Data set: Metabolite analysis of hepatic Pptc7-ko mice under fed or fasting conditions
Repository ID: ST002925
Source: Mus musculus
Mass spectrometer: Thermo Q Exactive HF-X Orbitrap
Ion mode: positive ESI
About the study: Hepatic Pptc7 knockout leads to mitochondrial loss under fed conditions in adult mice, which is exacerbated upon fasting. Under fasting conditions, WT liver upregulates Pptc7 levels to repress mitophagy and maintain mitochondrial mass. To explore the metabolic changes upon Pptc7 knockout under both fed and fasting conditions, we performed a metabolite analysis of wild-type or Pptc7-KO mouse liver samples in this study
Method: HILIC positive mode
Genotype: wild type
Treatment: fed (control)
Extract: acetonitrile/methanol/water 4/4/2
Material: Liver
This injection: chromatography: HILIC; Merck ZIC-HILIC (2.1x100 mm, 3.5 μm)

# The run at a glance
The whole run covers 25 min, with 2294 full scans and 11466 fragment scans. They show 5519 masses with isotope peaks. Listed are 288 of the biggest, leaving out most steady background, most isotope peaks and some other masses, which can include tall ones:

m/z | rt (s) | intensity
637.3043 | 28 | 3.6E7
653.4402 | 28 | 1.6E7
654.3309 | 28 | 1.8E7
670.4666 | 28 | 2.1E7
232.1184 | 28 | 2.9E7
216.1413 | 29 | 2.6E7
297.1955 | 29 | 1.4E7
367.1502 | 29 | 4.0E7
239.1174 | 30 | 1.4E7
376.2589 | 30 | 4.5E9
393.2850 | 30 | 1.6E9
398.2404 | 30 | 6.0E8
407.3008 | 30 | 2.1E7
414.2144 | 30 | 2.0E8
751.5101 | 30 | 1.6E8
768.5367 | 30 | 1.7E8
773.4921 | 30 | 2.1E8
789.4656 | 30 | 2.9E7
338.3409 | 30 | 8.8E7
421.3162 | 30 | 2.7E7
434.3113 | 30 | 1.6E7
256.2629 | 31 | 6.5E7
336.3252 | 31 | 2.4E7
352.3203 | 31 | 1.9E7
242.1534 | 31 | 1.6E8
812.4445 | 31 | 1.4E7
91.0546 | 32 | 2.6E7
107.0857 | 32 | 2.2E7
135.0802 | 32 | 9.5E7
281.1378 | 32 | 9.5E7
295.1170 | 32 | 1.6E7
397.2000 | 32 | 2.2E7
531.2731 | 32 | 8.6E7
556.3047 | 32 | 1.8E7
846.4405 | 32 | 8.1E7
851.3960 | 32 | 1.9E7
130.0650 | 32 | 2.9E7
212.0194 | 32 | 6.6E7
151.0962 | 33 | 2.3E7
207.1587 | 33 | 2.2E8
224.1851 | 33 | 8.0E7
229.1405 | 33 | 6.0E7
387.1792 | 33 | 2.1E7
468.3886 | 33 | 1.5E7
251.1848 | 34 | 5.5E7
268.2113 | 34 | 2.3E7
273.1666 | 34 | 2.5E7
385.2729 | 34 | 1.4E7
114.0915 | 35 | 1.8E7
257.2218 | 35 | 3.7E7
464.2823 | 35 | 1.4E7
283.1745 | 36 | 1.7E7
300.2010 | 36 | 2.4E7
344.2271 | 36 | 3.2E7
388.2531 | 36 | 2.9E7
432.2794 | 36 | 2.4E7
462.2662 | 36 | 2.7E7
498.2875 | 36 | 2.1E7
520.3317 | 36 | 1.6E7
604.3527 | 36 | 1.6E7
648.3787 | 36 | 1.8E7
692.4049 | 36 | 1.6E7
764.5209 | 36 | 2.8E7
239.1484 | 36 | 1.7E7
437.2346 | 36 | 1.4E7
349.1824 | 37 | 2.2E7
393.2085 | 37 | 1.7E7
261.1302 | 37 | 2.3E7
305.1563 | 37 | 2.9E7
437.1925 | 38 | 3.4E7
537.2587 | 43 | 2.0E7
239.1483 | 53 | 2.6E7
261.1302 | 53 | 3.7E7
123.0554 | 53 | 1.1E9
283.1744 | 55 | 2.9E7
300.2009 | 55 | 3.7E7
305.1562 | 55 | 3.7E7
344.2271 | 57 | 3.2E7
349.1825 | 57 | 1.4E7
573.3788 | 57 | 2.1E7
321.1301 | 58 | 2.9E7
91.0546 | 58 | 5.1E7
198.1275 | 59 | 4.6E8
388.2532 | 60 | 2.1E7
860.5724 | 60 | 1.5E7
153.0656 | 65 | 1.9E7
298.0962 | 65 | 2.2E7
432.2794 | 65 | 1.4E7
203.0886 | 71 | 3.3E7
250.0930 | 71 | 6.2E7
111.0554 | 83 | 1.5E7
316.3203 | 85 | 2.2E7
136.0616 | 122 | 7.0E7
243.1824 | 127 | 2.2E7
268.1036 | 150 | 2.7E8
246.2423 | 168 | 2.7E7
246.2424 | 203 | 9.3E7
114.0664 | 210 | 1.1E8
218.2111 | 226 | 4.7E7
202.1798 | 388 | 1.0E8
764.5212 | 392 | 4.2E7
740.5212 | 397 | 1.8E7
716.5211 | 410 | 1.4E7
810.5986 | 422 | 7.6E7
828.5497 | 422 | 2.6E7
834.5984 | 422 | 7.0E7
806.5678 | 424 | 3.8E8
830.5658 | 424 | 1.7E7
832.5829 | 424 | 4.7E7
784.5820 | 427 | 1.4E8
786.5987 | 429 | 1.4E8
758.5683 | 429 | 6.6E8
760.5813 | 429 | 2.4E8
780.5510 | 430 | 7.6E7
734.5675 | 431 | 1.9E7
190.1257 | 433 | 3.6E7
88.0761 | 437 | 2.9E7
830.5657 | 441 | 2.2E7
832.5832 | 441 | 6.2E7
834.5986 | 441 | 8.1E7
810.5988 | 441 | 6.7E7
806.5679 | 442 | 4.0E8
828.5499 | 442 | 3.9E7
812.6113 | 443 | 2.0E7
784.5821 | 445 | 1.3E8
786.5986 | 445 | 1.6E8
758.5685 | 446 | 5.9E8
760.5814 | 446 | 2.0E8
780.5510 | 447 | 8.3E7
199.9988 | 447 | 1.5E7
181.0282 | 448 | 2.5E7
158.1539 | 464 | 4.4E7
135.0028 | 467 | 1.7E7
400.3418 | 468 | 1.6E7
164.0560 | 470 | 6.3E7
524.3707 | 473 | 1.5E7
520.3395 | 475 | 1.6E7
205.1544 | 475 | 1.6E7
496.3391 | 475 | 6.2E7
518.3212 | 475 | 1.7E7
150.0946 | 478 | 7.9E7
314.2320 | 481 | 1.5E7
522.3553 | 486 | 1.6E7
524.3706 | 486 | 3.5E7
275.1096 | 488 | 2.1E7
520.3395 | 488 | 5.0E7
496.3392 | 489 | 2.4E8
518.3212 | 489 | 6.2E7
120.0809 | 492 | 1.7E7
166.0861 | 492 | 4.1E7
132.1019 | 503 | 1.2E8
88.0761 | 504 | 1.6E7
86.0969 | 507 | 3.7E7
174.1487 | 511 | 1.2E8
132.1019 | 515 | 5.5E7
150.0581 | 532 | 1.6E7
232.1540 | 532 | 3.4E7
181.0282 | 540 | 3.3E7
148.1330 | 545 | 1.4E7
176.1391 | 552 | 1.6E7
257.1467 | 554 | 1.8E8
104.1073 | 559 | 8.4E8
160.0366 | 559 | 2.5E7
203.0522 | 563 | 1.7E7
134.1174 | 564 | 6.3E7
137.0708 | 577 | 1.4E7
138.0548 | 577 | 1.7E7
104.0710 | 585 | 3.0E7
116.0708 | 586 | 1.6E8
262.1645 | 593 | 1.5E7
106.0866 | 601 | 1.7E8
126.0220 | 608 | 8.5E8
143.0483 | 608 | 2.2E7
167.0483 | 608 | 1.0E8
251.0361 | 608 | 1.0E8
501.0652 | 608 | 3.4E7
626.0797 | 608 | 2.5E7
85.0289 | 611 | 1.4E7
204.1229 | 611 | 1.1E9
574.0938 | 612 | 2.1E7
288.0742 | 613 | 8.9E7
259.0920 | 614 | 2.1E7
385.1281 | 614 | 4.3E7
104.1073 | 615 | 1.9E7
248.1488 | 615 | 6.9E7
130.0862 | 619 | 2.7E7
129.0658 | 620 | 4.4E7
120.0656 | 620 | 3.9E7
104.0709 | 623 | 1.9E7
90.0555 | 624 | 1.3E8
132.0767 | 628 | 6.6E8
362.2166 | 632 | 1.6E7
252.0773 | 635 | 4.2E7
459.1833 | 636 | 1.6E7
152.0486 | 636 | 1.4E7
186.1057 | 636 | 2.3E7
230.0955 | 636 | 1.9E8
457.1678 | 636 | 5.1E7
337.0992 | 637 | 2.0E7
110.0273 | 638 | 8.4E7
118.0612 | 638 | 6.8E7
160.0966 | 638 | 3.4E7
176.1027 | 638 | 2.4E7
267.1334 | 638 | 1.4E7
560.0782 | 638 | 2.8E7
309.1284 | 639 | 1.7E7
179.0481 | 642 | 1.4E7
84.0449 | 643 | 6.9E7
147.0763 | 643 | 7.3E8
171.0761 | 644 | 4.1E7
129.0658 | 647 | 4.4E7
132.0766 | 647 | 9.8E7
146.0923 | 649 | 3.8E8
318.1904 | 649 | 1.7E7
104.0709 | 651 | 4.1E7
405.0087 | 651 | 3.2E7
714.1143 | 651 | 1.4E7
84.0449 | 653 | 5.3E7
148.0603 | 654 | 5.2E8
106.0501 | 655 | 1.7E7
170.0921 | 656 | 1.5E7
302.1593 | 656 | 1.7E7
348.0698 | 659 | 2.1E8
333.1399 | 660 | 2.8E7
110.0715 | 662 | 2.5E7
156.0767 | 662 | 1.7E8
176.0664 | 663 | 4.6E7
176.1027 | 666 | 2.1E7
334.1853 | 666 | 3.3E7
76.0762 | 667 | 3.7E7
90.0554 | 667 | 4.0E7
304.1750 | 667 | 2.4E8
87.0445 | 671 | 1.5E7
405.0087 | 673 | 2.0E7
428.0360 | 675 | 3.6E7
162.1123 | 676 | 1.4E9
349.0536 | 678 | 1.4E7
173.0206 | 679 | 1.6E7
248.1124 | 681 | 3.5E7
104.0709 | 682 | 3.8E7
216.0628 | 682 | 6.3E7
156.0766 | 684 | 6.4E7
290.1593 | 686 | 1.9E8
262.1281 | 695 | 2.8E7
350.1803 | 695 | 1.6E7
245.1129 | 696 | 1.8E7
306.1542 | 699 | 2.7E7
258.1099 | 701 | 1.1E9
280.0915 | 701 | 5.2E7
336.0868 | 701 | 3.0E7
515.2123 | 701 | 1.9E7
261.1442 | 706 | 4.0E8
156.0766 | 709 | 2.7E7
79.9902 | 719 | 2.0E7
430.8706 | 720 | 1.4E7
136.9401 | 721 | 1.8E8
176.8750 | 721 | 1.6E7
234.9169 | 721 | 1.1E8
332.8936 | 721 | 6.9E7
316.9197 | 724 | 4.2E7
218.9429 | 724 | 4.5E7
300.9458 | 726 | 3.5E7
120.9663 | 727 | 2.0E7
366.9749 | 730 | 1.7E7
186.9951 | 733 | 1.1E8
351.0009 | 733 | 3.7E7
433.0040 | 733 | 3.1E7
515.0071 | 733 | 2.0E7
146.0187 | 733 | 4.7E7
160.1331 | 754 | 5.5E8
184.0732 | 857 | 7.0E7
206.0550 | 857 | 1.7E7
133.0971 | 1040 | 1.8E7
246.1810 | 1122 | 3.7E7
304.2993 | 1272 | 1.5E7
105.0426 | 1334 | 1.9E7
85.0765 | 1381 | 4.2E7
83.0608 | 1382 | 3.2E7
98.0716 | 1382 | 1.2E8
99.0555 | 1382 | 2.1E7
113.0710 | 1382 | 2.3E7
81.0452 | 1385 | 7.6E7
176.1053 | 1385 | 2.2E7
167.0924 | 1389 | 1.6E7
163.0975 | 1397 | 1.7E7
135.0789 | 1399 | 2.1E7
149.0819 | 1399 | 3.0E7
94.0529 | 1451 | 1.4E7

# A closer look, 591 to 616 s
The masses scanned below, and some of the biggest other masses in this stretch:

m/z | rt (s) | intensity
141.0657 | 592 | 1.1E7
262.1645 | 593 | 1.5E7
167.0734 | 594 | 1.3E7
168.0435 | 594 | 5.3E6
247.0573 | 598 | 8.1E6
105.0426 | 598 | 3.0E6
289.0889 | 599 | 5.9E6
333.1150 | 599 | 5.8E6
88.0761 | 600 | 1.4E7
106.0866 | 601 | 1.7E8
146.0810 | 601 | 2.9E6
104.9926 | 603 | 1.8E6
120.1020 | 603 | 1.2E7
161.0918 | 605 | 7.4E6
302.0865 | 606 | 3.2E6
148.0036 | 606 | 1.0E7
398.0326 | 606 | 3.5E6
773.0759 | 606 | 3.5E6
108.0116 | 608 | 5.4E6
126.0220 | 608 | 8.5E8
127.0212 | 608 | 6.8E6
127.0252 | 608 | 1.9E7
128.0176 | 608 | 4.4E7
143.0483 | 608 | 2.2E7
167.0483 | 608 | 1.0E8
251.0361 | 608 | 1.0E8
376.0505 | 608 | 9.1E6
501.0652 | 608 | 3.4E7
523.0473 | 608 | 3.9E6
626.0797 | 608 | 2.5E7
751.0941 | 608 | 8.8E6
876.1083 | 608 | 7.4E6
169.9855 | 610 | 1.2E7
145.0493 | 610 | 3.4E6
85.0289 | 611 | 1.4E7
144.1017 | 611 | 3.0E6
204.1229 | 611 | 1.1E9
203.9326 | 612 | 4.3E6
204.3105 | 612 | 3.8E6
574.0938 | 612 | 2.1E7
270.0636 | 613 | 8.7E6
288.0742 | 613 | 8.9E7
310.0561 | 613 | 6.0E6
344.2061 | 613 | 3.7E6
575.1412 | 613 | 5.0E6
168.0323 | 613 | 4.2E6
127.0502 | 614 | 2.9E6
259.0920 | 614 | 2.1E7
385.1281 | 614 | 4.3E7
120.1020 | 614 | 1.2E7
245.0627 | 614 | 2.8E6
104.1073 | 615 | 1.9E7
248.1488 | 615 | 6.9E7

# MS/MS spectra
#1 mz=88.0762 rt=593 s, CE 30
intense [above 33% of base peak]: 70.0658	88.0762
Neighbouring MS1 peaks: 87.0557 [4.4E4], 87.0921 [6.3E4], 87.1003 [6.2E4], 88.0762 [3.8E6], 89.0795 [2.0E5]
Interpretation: C4H10NO+; most likely C4H9NO as [M+H]+. No structure assigned. Estimated probability 0.86.
Fragment ions:
70.0658: C4H8N+ loss of H2O
88.0762: C4H10NO+ precursor
Structure candidates for C4H9NO [M+H]+, most likely first:
3-aminobut-3-en-2-ol, C=C(N)C(C)O (0.12)
1-aminobut-3-en-1-ol, C=CCC(N)O (0.04)
2-methylazetidin-2-ol, CC1(O)CCN1 (0.04)
other (0.80)

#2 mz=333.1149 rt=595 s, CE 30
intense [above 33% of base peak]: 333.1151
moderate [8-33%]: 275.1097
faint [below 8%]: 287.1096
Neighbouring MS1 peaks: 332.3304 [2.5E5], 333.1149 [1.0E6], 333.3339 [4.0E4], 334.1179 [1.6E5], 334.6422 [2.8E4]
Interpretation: Tentative composition C12H22NaO9+. Estimated probability 0.56.
Fragment ions:
275.1097: C10H20NaO7+ loss of C2H2O2
287.1096: C11H20NaO7+ loss of CH2O2
333.1151: C12H22NaO9+ precursor

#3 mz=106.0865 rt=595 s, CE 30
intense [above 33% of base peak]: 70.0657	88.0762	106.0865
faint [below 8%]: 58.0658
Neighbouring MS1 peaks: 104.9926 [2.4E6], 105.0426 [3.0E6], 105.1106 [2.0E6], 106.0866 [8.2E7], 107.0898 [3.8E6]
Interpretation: [M+H]+ of C4H11NO2; probably Diethanolamine, OCCNCCO or a near isomer. Estimated probability 0.87. Class: Organonitrogen compounds.
Fragment ions:
58.0658: C3H8N+ loss of CH4O2
70.0657: C4H8N+ loss of 2 H2O
88.0762: C4H10NO+ loss of H2O
106.0865: C4H12NO2+ precursor
Structure candidates for C4H11NO2 [M+H]+, most likely first:
Diethanolamine, OCCNCCO (0.46)
other (0.54)

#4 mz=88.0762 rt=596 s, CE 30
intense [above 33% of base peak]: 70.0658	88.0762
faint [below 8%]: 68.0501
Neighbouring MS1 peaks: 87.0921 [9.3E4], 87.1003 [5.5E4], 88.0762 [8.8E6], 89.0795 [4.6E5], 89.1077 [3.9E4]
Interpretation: Elutes with scan 3, and the two masses fit one molecule, C4H11NO2, as [M+H]+ there and [M+H-H2O]+ here. The ion is then C4H10NO+.
Fragment ions:
70.0658: C4H8N+ loss of H2O
88.0762: C4H10NO+ precursor
Structure candidates, most likely first:
Diethanolamine, OCCNCCO as [M+H-H2O]+ (0.28)
1,2-dimethylaziridin-2-ol, CN1CC1(C)O as [M+H]+ (0.05)
2-(1-Aziridinyl)ethanol, OCCN1CC1 as [M+H]+ (0.04)
other (0.63)

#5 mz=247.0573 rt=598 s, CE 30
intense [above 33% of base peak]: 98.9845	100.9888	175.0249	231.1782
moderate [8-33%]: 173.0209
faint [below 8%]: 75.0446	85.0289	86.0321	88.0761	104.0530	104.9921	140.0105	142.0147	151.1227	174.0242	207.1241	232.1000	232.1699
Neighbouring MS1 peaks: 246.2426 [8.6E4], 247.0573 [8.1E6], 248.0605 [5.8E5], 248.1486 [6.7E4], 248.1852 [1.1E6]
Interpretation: C6H16O8P+; most likely C6H15O8P as [M+H]+. No structure assigned.

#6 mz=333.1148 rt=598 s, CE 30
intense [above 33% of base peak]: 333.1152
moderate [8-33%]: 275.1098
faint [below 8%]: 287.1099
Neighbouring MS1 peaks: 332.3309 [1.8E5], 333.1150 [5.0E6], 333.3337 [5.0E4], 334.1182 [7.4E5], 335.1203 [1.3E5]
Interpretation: Tentative composition C12H22NaO9+. Estimated probability 0.56.
Fragment ions:
275.1098: C10H20NaO7+ loss of C2H2O2
287.1099: C11H20NaO7+ loss of CH2O2
333.1152: C12H22NaO9+ precursor

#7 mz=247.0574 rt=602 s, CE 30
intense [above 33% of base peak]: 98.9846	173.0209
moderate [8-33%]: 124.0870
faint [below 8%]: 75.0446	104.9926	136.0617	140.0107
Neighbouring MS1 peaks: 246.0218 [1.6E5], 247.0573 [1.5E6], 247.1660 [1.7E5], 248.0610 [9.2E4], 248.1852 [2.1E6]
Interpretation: [M+H]+ of C6H15O8P, probably glycero-3-phospho-(1'-glycerol), O=P(O)(OCC(O)CO)OCC(O)CO. Estimated probability 0.71.
Fragment ions:
98.9846: H4O4P+
173.0209: C3H10O6P+ loss of C3H6O2
Structure candidates for C6H15O8P [M+H]+, most likely first:
glycero-3-phospho-(1'-glycerol), O=P(O)(OCC(O)CO)OCC(O)CO (0.71)
O=P(O)(OCC(O)CO)OC(CO)CO (0.04)
other (0.25)

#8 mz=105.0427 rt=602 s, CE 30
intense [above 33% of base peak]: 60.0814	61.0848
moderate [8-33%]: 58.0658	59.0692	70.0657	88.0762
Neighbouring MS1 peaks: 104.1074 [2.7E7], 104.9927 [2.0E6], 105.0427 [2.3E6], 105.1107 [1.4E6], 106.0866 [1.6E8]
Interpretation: No confident match or formula. The spectrum may be mixed.

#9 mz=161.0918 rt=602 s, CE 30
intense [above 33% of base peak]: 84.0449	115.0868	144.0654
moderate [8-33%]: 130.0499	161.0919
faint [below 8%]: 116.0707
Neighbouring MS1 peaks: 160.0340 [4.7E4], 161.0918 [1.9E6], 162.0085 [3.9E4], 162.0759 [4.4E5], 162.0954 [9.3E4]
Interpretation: [M+H]+ of C6H12N2O3; best candidate, uncertain: N5-methylglutamine, CNC(=O)CCC(N)C(=O)O. Estimated probability 0.69. Class: Carboxylic acids and derivatives.
Fragment ions:
84.0449: C4H6NO+ loss of C2H7NO2
115.0868: C5H11N2O+ loss of CH2O2
116.0707: C5H10NO2+ loss of CH3NO
130.0499: C5H8NO3+ loss of CH5N
144.0654: C6H10NO3+ loss of NH3
161.0919: C6H13N2O3+ precursor
Structure candidates for C6H12N2O3 [M+H]+, most likely first:
N5-methylglutamine, CNC(=O)CCC(N)C(=O)O (0.69)
other (0.31)

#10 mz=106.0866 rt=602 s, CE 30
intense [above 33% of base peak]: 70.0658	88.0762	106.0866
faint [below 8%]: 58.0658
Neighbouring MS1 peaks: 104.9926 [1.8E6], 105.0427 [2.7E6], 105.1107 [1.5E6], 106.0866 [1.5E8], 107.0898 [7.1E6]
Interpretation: [M+H]+ of C4H11NO2; probably Diethanolamine, OCCNCCO or a near isomer. Estimated probability 0.87.
Fragment ions:
58.0658: C3H8N+ loss of CH4O2
70.0658: C4H8N+ loss of 2 H2O
88.0762: C4H10NO+ loss of H2O
106.0866: C4H12NO2+ precursor
Structure candidates for C4H11NO2 [M+H]+, most likely first:
Diethanolamine, OCCNCCO (0.46)
other (0.54)

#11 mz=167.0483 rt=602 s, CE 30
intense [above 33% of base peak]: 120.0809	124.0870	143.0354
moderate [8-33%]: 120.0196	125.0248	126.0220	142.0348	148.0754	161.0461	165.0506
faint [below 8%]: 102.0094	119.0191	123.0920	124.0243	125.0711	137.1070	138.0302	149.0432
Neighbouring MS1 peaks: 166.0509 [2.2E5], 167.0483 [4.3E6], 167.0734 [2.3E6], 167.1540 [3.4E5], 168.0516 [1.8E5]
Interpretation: The ion is C4H11N2O3S+. This ion alone may not settle the call. Much of the strong signal is not assigned to this ion.

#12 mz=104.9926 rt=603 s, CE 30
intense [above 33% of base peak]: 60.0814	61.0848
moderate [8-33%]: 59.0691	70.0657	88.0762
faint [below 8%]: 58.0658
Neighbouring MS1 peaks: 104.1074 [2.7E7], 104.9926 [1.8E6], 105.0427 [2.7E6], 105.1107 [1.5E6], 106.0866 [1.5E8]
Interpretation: No annotation. The spectrum may be mixed.

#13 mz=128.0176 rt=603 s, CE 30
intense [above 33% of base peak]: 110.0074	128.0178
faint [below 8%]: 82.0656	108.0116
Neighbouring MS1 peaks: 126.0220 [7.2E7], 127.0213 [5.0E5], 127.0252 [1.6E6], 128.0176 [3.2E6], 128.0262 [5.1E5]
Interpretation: Tentative composition C2H7FNO2S+. Estimated probability 0.58.
Fragment ions:
108.0116: C2H6NO2S+ loss of HF
110.0074: C2H5FNOS+ loss of H2O
128.0178: C2H7FNO2S+ precursor
Structure candidates for C2H6FNO2S [M+H]+, most likely first:
2-aminoethanesulfonyl fluoride, NCCS(=O)(=O)F (0.33)
other (0.67)

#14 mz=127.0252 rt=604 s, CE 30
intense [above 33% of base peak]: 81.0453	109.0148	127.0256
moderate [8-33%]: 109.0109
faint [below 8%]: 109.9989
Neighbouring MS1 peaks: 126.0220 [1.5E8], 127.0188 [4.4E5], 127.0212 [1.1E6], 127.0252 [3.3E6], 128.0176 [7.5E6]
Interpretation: The ion is C2H8NO3S+. The selected precursor is its M+1 isotope peak.

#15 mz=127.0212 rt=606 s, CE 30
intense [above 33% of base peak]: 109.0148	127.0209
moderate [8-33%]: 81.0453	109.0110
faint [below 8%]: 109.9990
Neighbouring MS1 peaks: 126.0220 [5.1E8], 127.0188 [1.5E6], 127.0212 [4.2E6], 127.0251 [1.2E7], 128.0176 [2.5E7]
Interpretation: By mass alone: 81.0453 C4H5N2+. The spectrum may be mixed.

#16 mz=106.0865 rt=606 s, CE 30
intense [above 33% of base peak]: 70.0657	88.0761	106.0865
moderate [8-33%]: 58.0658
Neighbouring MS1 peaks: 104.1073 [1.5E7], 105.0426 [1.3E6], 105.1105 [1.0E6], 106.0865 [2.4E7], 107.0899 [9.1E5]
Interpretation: [M+H]+ of C4H11NO2; probably Diethanolamine, OCCNCCO or a near isomer. Estimated probability 0.87. Class: Organonitrogen compounds.
Fragment ions:
58.0658: C3H8N+ loss of CH4O2
70.0657: C4H8N+ loss of 2 H2O
88.0761: C4H10NO+ loss of H2O
106.0865: C4H12NO2+ precursor
Structure candidates for C4H11NO2 [M+H]+, most likely first:
Diethanolamine, OCCNCCO (0.46)
other (0.54)

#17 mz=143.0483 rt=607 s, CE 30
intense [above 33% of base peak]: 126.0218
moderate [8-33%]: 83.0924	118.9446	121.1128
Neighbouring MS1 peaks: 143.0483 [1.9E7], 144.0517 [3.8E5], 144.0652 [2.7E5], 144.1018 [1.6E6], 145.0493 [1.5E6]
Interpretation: The ion is C2H11N2O3S+. Estimated probability 0.92.
Fragment ions:
126.0218: C2H8NO3S+ loss of NH3
Structure candidates for C2H7NO3S [M+NH4]+, most likely first:
Taurine, NCCS(=O)(=O)O (0.27)
other (0.73)

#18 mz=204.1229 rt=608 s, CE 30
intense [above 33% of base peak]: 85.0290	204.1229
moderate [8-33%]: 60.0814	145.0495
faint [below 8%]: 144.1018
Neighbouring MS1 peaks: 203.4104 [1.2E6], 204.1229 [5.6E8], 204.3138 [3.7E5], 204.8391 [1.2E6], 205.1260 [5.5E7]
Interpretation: The ion is C9H18NO4+. Estimated probability 1.00. Class: Carboxylic acids and derivatives.
Fragment ions:
60.0814: C3H10N+
85.0290: C4H5O2+
144.1018: C7H14NO2+ loss of C2H4O2
145.0495: C6H9O4+ loss of C3H9N
204.1229: C9H18NO4+ precursor

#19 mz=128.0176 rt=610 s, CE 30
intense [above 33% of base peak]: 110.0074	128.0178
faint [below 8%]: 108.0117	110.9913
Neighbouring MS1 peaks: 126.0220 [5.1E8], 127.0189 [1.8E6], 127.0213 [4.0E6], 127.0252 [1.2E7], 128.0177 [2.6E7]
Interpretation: Tentative composition C2H7FNO2S+. Estimated probability 0.58.
Fragment ions:
108.0117: C2H6NO2S+ loss of HF
110.0074: C2H5FNOS+ loss of H2O
110.9913: C2H4FO2S+ loss of NH3
128.0178: C2H7FNO2S+ precursor
Structure candidates for C2H6FNO2S [M+H]+, most likely first:
2-aminoethanesulfonyl fluoride, NCCS(=O)(=O)F (0.33)
other (0.67)

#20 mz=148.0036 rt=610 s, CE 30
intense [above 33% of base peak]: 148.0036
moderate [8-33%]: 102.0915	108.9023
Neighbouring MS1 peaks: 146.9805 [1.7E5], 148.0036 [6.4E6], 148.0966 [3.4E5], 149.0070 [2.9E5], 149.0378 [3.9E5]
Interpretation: Tentative composition C2H7NNaO3S+. This scan alone may not settle the call.

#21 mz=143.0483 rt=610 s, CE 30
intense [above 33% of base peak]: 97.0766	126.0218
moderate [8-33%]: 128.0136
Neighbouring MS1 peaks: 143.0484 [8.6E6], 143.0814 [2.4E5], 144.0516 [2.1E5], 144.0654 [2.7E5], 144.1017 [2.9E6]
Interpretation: The ion is C2H11N2O3S+. Estimated probability 0.92.
Fragment ions:
126.0218: C2H8NO3S+ loss of NH3
Structure candidates for C2H7NO3S [M+NH4]+, most likely first:
Taurine, NCCS(=O)(=O)O (0.28)
other (0.72)

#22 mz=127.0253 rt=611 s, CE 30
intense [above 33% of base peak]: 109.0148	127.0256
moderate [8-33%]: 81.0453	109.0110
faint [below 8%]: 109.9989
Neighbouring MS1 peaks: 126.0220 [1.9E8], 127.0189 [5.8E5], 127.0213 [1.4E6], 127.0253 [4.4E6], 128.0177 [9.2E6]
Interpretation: The ion is C2H8NO3S+. The selected precursor is its M+1 isotope peak.

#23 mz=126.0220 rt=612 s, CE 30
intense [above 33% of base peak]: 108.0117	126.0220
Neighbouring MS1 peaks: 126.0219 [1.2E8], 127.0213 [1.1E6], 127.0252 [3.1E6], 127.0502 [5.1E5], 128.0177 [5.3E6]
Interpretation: The ion is C2H8NO3S+. May be an in-source fragment. Estimated probability 1.00.
Fragment ions:
108.0117: C2H6NO2S+ loss of H2O
126.0220: C2H8NO3S+ precursor

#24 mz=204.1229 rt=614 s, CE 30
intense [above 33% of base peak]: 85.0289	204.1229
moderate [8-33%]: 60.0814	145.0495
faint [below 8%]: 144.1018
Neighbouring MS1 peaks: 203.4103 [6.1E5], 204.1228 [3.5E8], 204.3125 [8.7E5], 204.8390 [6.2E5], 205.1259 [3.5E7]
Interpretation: The ion is C9H18NO4+. Estimated probability 1.00. Class: Carboxylic acids and derivatives.
Fragment ions:
60.0814: C3H10N+
85.0289: C4H5O2+
144.1018: C7H14NO2+ loss of C2H4O2
145.0495: C6H9O4+ loss of C3H9N
204.1229: C9H18NO4+ precursor

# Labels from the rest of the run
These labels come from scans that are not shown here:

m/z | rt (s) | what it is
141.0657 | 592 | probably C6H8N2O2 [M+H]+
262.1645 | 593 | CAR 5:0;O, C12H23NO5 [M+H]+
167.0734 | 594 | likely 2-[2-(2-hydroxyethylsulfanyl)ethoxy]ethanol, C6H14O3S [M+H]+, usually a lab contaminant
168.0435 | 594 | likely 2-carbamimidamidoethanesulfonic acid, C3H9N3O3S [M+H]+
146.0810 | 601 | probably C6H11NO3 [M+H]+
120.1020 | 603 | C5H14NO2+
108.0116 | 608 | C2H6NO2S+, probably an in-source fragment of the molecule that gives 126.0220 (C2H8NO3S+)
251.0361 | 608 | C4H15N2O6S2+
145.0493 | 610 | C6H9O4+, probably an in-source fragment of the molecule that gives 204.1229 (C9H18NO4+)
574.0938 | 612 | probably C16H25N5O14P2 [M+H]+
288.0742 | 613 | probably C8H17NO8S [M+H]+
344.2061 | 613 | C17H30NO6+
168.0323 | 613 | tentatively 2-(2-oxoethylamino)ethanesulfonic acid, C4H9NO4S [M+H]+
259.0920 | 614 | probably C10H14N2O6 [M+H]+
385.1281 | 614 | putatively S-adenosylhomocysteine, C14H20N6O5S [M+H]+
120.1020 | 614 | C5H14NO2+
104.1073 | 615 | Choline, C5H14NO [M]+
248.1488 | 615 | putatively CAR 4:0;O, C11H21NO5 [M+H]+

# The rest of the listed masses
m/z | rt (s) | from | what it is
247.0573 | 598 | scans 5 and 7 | likely glycero-3-phospho-(1'-glycerol), C6H15O8P [M+H]+
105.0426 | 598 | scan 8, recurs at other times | not assigned (perhaps background, or a peak's tail)
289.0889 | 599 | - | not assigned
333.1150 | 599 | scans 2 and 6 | tentatively C12H22NaO9+
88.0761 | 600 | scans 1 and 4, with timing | probably [M+H-H2O]+ of the molecule that gives 106.0866 (likely Diethanolamine or an isomer), usually a lab contaminant
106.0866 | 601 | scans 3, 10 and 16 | likely Diethanolamine or an isomer, C4H11NO2 [M+H]+, usually a lab contaminant
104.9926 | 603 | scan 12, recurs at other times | not assigned (perhaps background, or a peak's tail)
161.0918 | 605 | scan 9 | tentatively N5-methylglutamine, C6H12N2O3 [M+H]+
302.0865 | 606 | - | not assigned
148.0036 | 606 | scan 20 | tentatively C2H7NNaO3S+
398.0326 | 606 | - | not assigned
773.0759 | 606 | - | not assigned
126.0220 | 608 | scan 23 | C2H8NO3S+
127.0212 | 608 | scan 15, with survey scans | probably an isotope peak of 126.0220
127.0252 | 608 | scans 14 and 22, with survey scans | probably an isotope peak of 126.0220
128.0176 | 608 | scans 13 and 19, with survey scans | probably an isotope peak of 126.0220, and not the ion that its scan alone suggests
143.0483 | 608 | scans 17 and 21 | C2H11N2O3S+
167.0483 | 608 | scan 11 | probably C4H11N2O3S+ (the spectrum may be mixed)
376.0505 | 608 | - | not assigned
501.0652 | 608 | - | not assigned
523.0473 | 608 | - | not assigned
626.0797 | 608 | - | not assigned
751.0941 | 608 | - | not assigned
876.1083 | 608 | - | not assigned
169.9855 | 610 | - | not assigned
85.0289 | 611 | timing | probably an in-source fragment of the molecule that gives 204.1229 (C9H18NO4+)
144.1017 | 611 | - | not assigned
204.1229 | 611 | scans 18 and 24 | C9H18NO4+
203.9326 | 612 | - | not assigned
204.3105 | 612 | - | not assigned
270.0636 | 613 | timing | probably [M+H-H2O]+ of the molecule that gives 288.0742 (C8H17NO8S)
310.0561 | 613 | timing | probably [M+Na]+ of the molecule that gives 288.0742 (C8H17NO8S)
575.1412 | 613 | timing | probably [2M+H]+ of the molecule that gives 288.0742 (C8H17NO8S)
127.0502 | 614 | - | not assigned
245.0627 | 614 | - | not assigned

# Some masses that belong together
- At 601 s, 2 masses probably come from one molecule, likely Diethanolamine or an isomer (C4H11NO2), usually a lab contaminant: 106.0866 [M+H]+ and 88.0761 [M+H-H2O]+.
- At 613 s, 4 masses probably come from one molecule, C8H17NO8S: 288.0742 [M+H]+, 310.0561 [M+Na]+, 270.0636 [M+H-H2O]+ and 575.1412 [2M+H]+.